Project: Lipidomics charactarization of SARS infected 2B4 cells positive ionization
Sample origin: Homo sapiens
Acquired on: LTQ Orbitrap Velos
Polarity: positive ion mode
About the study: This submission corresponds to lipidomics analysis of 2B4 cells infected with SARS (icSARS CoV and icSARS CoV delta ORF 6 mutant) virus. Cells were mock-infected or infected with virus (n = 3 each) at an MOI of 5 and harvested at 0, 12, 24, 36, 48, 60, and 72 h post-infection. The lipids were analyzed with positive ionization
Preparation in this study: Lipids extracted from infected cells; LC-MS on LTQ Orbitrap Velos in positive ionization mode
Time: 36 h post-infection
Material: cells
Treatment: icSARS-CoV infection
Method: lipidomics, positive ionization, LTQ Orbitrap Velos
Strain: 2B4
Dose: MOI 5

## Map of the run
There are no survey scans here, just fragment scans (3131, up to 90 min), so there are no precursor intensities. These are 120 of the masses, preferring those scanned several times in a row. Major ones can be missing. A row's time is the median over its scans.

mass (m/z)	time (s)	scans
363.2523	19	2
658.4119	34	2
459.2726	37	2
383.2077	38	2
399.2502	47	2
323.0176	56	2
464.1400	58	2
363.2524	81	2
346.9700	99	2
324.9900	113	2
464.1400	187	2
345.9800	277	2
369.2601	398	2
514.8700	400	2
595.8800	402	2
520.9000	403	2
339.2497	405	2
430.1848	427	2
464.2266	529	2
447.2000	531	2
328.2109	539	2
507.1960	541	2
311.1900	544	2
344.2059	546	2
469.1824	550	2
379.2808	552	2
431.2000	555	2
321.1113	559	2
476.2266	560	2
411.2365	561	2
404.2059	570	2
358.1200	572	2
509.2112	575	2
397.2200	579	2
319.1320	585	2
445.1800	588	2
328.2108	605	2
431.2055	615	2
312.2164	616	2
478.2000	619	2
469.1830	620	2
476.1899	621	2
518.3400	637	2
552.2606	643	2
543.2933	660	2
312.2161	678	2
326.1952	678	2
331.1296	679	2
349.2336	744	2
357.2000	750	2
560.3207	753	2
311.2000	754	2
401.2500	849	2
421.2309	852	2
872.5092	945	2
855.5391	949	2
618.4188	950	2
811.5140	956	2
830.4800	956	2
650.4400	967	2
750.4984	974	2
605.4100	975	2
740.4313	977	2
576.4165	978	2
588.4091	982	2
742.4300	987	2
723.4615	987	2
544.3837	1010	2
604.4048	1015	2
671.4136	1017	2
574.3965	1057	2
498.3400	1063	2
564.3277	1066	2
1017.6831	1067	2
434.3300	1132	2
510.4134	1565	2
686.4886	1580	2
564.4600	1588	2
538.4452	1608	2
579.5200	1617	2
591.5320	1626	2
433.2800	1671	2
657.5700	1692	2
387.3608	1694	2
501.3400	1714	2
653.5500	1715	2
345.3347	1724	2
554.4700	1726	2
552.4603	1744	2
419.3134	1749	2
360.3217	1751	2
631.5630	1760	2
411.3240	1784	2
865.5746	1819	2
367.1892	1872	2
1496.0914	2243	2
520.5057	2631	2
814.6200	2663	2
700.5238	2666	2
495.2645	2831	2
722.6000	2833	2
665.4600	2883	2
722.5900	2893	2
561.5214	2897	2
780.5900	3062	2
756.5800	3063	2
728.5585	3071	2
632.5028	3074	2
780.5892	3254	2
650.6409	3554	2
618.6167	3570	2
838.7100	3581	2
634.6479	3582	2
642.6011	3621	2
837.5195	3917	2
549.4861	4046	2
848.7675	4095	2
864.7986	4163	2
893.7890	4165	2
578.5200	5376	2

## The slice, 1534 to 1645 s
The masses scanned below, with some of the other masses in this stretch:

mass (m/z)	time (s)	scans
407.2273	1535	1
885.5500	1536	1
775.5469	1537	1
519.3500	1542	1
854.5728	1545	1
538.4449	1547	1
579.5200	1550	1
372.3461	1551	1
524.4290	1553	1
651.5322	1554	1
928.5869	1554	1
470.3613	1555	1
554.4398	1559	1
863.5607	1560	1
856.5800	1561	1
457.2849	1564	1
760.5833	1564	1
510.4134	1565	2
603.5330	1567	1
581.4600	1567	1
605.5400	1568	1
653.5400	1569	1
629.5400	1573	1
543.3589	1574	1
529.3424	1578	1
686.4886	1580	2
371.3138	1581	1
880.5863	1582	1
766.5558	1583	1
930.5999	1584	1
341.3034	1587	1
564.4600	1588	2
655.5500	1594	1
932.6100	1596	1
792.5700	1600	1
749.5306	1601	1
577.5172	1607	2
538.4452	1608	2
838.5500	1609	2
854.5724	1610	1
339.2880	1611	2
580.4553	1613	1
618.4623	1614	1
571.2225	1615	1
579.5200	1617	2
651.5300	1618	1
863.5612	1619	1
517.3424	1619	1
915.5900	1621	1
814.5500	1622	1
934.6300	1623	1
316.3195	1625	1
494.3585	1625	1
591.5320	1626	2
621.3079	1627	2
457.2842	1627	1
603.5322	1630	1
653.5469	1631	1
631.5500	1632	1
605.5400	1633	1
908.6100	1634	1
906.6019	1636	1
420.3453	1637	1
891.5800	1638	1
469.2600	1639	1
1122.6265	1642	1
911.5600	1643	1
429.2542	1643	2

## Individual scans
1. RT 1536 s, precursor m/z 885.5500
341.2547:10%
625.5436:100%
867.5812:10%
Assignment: A weak lead: PI 38:5, C47H81O13P, [M+H]+. This scan alone may not settle the call.

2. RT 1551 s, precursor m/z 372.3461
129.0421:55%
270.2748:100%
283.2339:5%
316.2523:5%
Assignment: Ion formula C22H46NO3+; adduct and structure open. This scan alone may not settle the call. Some main peaks are unassigned, so the spectrum may be mixed.

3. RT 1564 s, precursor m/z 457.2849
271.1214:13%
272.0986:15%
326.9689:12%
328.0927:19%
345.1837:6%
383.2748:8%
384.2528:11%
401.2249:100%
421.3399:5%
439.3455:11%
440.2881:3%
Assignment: Tentative composition C28H42O3P+. Another ion of the same compound would help confirm this.
Assigned peaks:
- 401.2249 C24H34O3P+ (loss of C4H8)

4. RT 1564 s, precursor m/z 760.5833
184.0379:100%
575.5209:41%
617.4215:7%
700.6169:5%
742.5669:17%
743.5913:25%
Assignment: Ion formula C42H83NO8P+; adduct and structure open. This scan alone may not settle the call.

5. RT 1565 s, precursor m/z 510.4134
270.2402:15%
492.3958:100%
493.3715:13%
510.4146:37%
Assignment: Ion formula C30H56NO5+; adduct and structure open. This scan alone may not settle the call.

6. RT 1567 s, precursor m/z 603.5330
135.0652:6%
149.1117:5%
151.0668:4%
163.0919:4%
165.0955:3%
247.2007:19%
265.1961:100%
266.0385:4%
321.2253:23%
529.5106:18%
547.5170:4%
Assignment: Tentative composition C39H71O4+. This scan alone may not settle the call.

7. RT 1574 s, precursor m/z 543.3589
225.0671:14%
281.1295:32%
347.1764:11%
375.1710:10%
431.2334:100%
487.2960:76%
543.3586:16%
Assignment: Ion C33H52O4P+, likely [M+H]+ of C33H51O4P; structure open.
Assigned peaks:
- 225.0671 C11H14O3P+
- 281.1295 C15H22O3P+
- 347.1764 C20H28O3P+ (loss of C13H24O)
- 375.1710 C21H28O4P+ (loss of C12H24)
- 431.2334 C25H36O4P+ (loss of C8H16)
- 487.2960 C29H44O4P+ (loss of C4H8)
- 543.3586 C33H52O4P+ precursor

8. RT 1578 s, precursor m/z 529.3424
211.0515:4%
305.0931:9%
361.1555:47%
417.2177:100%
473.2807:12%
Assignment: Tentative composition C32H50O4P+.
Assigned peaks:
- 211.0515 C10H12O3P+
- 305.0931 C16H18O4P+
- 361.1555 C20H26O4P+ (loss of C12H24)
- 417.2177 C24H34O4P+ (loss of C8H16)
- 473.2807 C28H42O4P+ (loss of C4H8)

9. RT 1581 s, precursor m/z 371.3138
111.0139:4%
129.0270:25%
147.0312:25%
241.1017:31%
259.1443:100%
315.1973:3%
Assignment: Ion formula C22H43O4+; adduct and structure open. This scan alone may not settle the call. Some main peaks are unassigned, so the spectrum may be mixed.

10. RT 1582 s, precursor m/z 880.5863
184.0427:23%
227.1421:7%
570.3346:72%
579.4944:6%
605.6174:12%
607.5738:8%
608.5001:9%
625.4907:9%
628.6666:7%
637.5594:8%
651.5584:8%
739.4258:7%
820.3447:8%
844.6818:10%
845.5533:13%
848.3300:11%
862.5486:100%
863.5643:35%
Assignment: Neutral losses: NH3 to 863.5643, H2O + NH3 to 845.5533. No formula scored well. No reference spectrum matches.

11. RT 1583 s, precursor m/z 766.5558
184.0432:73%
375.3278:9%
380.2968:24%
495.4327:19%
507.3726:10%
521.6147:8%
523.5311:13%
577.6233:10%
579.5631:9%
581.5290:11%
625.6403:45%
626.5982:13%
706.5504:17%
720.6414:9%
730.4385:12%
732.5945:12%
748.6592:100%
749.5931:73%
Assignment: Tentative composition C40H81NO10P+. This scan alone may not settle the call. Some main peaks are unassigned, so the spectrum may be mixed.

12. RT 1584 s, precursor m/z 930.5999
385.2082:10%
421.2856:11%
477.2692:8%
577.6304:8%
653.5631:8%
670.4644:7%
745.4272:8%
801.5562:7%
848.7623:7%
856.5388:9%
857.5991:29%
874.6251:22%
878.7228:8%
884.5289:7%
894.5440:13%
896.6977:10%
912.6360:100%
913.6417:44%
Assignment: Tentative composition C49H89NO13P+. Another ion of the same compound would help confirm this. Some main peaks are unassigned, so the spectrum may be mixed.

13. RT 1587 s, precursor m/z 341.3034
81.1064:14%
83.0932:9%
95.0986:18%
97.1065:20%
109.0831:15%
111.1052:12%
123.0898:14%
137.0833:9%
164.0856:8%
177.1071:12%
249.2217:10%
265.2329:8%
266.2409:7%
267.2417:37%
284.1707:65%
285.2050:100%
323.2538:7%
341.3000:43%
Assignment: Tentative composition C21H41O3+. This scan alone may not settle the call. Some main peaks are unassigned, so the spectrum may be mixed.

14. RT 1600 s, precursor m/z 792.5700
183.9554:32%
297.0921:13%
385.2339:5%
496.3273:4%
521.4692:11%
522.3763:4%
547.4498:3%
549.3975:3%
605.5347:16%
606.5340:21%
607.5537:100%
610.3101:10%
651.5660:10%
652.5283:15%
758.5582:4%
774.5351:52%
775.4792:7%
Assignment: Probably PS 36:0, C42H82NO10P, as [M+H]+. This scan alone may not settle the call.
Assigned peaks:
- 385.2339 C17H38O7P+
- 521.4692 C30H66O4P+
- 605.5347 C35H73O7+ (loss of C7H10NO3P)
- 651.5660 C37H80O6P+ (loss of C5H3NO4)
- 652.5283 C35H75NO7P+ (loss of C7H8O3)
- 774.5351 C42H79O10P+•

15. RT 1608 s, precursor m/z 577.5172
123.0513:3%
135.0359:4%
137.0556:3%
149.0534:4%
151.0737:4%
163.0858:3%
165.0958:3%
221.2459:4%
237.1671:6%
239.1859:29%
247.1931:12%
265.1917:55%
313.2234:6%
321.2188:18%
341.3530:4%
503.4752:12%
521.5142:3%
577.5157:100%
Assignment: Ion formula C37H69O4+; adduct and structure open. This scan alone may not settle the call. Some main peaks are unassigned, so the spectrum may be mixed.

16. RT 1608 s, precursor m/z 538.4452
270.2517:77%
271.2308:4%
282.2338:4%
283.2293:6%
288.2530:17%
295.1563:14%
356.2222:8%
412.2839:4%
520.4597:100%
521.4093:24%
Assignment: Tentative composition C32H60NO5+. This scan alone may not settle the call.

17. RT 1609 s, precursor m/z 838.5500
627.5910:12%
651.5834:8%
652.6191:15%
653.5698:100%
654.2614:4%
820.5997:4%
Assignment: Tentative composition C46H79NO10P+. The selected precursor is its M+2 isotope peak.

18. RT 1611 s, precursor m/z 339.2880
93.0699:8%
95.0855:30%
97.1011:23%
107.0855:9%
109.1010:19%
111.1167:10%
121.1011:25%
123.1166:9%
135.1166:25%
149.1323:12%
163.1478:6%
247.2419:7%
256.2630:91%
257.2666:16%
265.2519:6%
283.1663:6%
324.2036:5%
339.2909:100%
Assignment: Ion formula C21H39O3+; adduct and structure open.
Assigned peaks:
- 93.0699 C7H9+
- 95.0855 C7H11+
- 97.1011 C7H13+
- 107.0855 C8H11+
- 109.1010 C8H13+
- 111.1167 C8H15+
- 121.1011 C9H13+
- 123.1166 C9H15+
- 135.1166 C10H15+
- 149.1323 C11H17+ (loss of C10H22O3)
- 163.1478 C12H19+ (loss of C9H20O3)
- 247.2419 C18H31+ (loss of C3H8O3)
- 265.2519 C18H33O+ (loss of C3H6O2)
- 339.2909 C21H39O3+ precursor

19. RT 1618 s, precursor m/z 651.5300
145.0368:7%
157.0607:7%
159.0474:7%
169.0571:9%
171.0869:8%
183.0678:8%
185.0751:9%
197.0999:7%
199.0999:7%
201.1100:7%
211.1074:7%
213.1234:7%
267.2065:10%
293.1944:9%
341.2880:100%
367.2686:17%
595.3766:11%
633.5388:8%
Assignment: Tentative composition C43H71O4+. This scan alone may not settle the call. Some main peaks are unassigned, so the spectrum may be mixed.

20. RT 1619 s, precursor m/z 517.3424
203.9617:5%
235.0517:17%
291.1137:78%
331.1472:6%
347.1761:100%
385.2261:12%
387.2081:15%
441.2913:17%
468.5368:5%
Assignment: Tentative composition C31H50O4P+.
Assigned peaks:
- 235.0517 C12H12O3P+
- 291.1137 C16H20O3P+
- 347.1761 C20H28O3P+ (loss of C11H22O)
- 387.2081 C23H32O3P+ (loss of C8H18O)

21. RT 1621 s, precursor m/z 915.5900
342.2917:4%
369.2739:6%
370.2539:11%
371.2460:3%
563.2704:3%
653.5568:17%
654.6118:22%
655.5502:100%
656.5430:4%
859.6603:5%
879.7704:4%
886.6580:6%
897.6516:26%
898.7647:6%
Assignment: Probably PI 40:4, C49H87O13P, as [M+H]+. This scan alone may not settle the call.
Assigned peaks:
- 369.2739 C18H42O5P+
- 655.5502 C39H75O7+

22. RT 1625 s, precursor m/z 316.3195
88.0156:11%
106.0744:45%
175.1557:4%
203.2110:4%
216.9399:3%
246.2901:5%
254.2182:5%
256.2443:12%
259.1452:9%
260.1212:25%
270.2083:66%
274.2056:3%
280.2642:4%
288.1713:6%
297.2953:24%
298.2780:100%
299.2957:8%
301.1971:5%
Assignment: Tentative composition C19H42NO2+.

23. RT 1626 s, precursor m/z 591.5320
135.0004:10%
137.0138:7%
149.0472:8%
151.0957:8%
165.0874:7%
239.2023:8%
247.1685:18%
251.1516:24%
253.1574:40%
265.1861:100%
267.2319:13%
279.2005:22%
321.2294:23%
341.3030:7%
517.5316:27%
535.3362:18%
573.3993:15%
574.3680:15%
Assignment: Tentative composition C38H71O4+.

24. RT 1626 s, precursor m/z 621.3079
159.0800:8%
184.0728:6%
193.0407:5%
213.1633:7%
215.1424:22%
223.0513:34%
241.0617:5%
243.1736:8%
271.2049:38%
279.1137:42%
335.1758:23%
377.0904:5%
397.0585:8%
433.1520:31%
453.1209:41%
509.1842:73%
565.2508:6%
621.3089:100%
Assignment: Ion C33H51O7P2+, likely [M+H]+ of C33H50O7P2; structure open. Class: Benzene and substituted derivatives.
Assigned peaks:
- 159.0800 C11H11O+
- 213.1633 C16H21+
- 215.1424 C15H19O+
- 223.0513 C11H12O3P+
- 241.0617 C11H14O4P+
- 243.1736 C17H23O+
- 271.2049 C19H27O+
- 279.1137 C15H20O3P+
- 377.0904 C15H23O7P2+
- 397.0585 C17H19O7P2+
- 433.1520 C19H31O7P2+ (loss of C14H20)
- 453.1209 C21H27O7P2+ (loss of C12H24)
- 509.1842 C25H35O7P2+ (loss of C8H16)
- 621.3089 C33H51O7P2+ precursor

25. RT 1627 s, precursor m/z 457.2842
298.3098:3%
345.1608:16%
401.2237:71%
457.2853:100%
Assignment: Ion C28H42O3P+, likely [M+H]+ of C28H41O3P; structure open.
Assigned peaks:
- 345.1608 C20H26O3P+ (loss of C8H16)
- 401.2237 C24H34O3P+ (loss of C4H8)
- 457.2853 C28H42O3P+ precursor
Structure candidates for C28H41O3P [M+H]+, most likely first:
- 27% CC(C)(C)c1cc(C(C)(C)C)c2op(O)oc3c(C(C)(C)C)cc(C(C)(C)C)cc3c2c1
- 73% other

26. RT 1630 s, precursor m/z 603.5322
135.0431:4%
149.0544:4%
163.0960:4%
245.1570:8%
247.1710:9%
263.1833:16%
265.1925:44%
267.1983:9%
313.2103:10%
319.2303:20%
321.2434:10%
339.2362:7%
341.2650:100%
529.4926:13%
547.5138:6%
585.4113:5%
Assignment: Tentative composition C39H71O4+. This scan alone may not settle the call. Some main peaks are unassigned, so the spectrum may be mixed.

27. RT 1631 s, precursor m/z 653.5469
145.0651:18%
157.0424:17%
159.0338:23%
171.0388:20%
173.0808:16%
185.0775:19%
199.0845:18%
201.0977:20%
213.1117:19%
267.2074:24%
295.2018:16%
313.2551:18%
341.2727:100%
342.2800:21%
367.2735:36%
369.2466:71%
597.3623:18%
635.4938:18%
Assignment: Ion formula C43H73O4+; adduct and structure open. This scan alone may not settle the call. Some main peaks are unassigned, so the spectrum may be mixed.

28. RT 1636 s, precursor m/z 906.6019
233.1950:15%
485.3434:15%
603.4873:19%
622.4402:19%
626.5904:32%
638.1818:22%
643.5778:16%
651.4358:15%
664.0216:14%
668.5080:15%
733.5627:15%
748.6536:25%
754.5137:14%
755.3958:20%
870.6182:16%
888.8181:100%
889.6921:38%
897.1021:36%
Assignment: Tentative composition C47H89NO13P+. Another ion of the same compound would help confirm this. Some main peaks are unassigned, so the spectrum may be mixed.

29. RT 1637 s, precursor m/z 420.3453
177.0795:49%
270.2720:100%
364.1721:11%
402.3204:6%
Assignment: Tentative composition C26H46NO3+. This scan alone may not settle the call. Some main peaks are unassigned, so the spectrum may be mixed.

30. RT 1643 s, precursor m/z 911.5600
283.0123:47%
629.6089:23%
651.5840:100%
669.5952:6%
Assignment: Probably PI 38:3, C47H85O13P, as [M+Na]+. This scan alone may not settle the call.

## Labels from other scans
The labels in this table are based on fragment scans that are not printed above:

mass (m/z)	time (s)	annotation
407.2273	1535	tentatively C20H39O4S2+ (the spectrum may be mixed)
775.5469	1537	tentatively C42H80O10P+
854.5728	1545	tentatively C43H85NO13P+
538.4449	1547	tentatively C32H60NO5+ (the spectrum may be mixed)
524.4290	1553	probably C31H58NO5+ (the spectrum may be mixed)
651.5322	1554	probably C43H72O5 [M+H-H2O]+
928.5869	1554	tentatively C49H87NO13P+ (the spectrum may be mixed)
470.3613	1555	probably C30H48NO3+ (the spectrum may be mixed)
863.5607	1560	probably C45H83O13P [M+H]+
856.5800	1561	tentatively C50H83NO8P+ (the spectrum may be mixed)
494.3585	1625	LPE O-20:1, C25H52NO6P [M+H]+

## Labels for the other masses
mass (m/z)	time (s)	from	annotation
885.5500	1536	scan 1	tentatively PI 38:5, C47H81O13P [M+H]+
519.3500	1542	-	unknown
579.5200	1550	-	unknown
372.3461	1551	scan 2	probably C22H46NO3+ (the spectrum may be mixed)
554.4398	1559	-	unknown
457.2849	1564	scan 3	tentatively C28H42O3P+
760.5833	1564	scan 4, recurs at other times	probably C42H83NO8P+ (perhaps background, or a peak's tail)
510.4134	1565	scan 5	probably C30H56NO5+
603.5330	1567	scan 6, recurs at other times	tentatively C39H71O4+ (perhaps background, or a peak's tail)
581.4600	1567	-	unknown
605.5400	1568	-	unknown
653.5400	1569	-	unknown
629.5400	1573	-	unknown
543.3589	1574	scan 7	probably C33H51O4P [M+H]+
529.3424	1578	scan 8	tentatively C32H50O4P+
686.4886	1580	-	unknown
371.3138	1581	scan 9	probably C22H43O4+ (the spectrum may be mixed)
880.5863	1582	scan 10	unknown
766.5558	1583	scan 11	tentatively C40H81NO10P+ (the spectrum may be mixed)
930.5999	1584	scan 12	tentatively C49H89NO13P+ (the spectrum may be mixed)
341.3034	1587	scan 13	tentatively C21H41O3+ (the spectrum may be mixed)
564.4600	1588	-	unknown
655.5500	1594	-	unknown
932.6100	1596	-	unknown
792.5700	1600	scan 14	likely PS 36:0, C42H82NO10P [M+H]+
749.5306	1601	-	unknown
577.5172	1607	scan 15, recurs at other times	probably C37H69O4+ (the spectrum may be mixed) (perhaps background, or a peak's tail)
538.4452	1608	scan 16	tentatively C32H60NO5+
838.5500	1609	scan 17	perhaps an isotope peak of C46H79NO10P+
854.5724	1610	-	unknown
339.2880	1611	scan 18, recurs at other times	C21H39O3+ (perhaps background, or a peak's tail)
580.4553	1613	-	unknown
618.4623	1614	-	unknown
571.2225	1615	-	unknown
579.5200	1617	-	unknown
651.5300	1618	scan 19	tentatively C43H71O4+ (the spectrum may be mixed)
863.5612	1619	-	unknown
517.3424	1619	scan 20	tentatively C31H50O4P+
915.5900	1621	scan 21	likely PI 40:4, C49H87O13P [M+H]+
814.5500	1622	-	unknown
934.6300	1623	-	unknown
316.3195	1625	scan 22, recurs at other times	tentatively C19H42NO2+ (perhaps background, or a peak's tail)
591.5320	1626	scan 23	tentatively C38H71O4+
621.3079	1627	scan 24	probably C33H50O7P2 [M+H]+
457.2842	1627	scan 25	probably C28H41O3P [M+H]+
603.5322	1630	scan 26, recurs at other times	tentatively C39H71O4+ (the spectrum may be mixed) (perhaps background, or a peak's tail)
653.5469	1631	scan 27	probably C43H73O4+ (the spectrum may be mixed)
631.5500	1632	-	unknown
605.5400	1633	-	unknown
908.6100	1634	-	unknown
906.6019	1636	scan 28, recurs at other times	tentatively C47H89NO13P+ (the spectrum may be mixed) (perhaps background, or a peak's tail)
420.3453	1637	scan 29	tentatively C26H46NO3+ (the spectrum may be mixed)
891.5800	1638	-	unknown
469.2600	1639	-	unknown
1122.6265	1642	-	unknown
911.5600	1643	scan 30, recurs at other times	likely PI 38:3, C47H85O13P [M+Na]+ (perhaps background, or a peak's tail)
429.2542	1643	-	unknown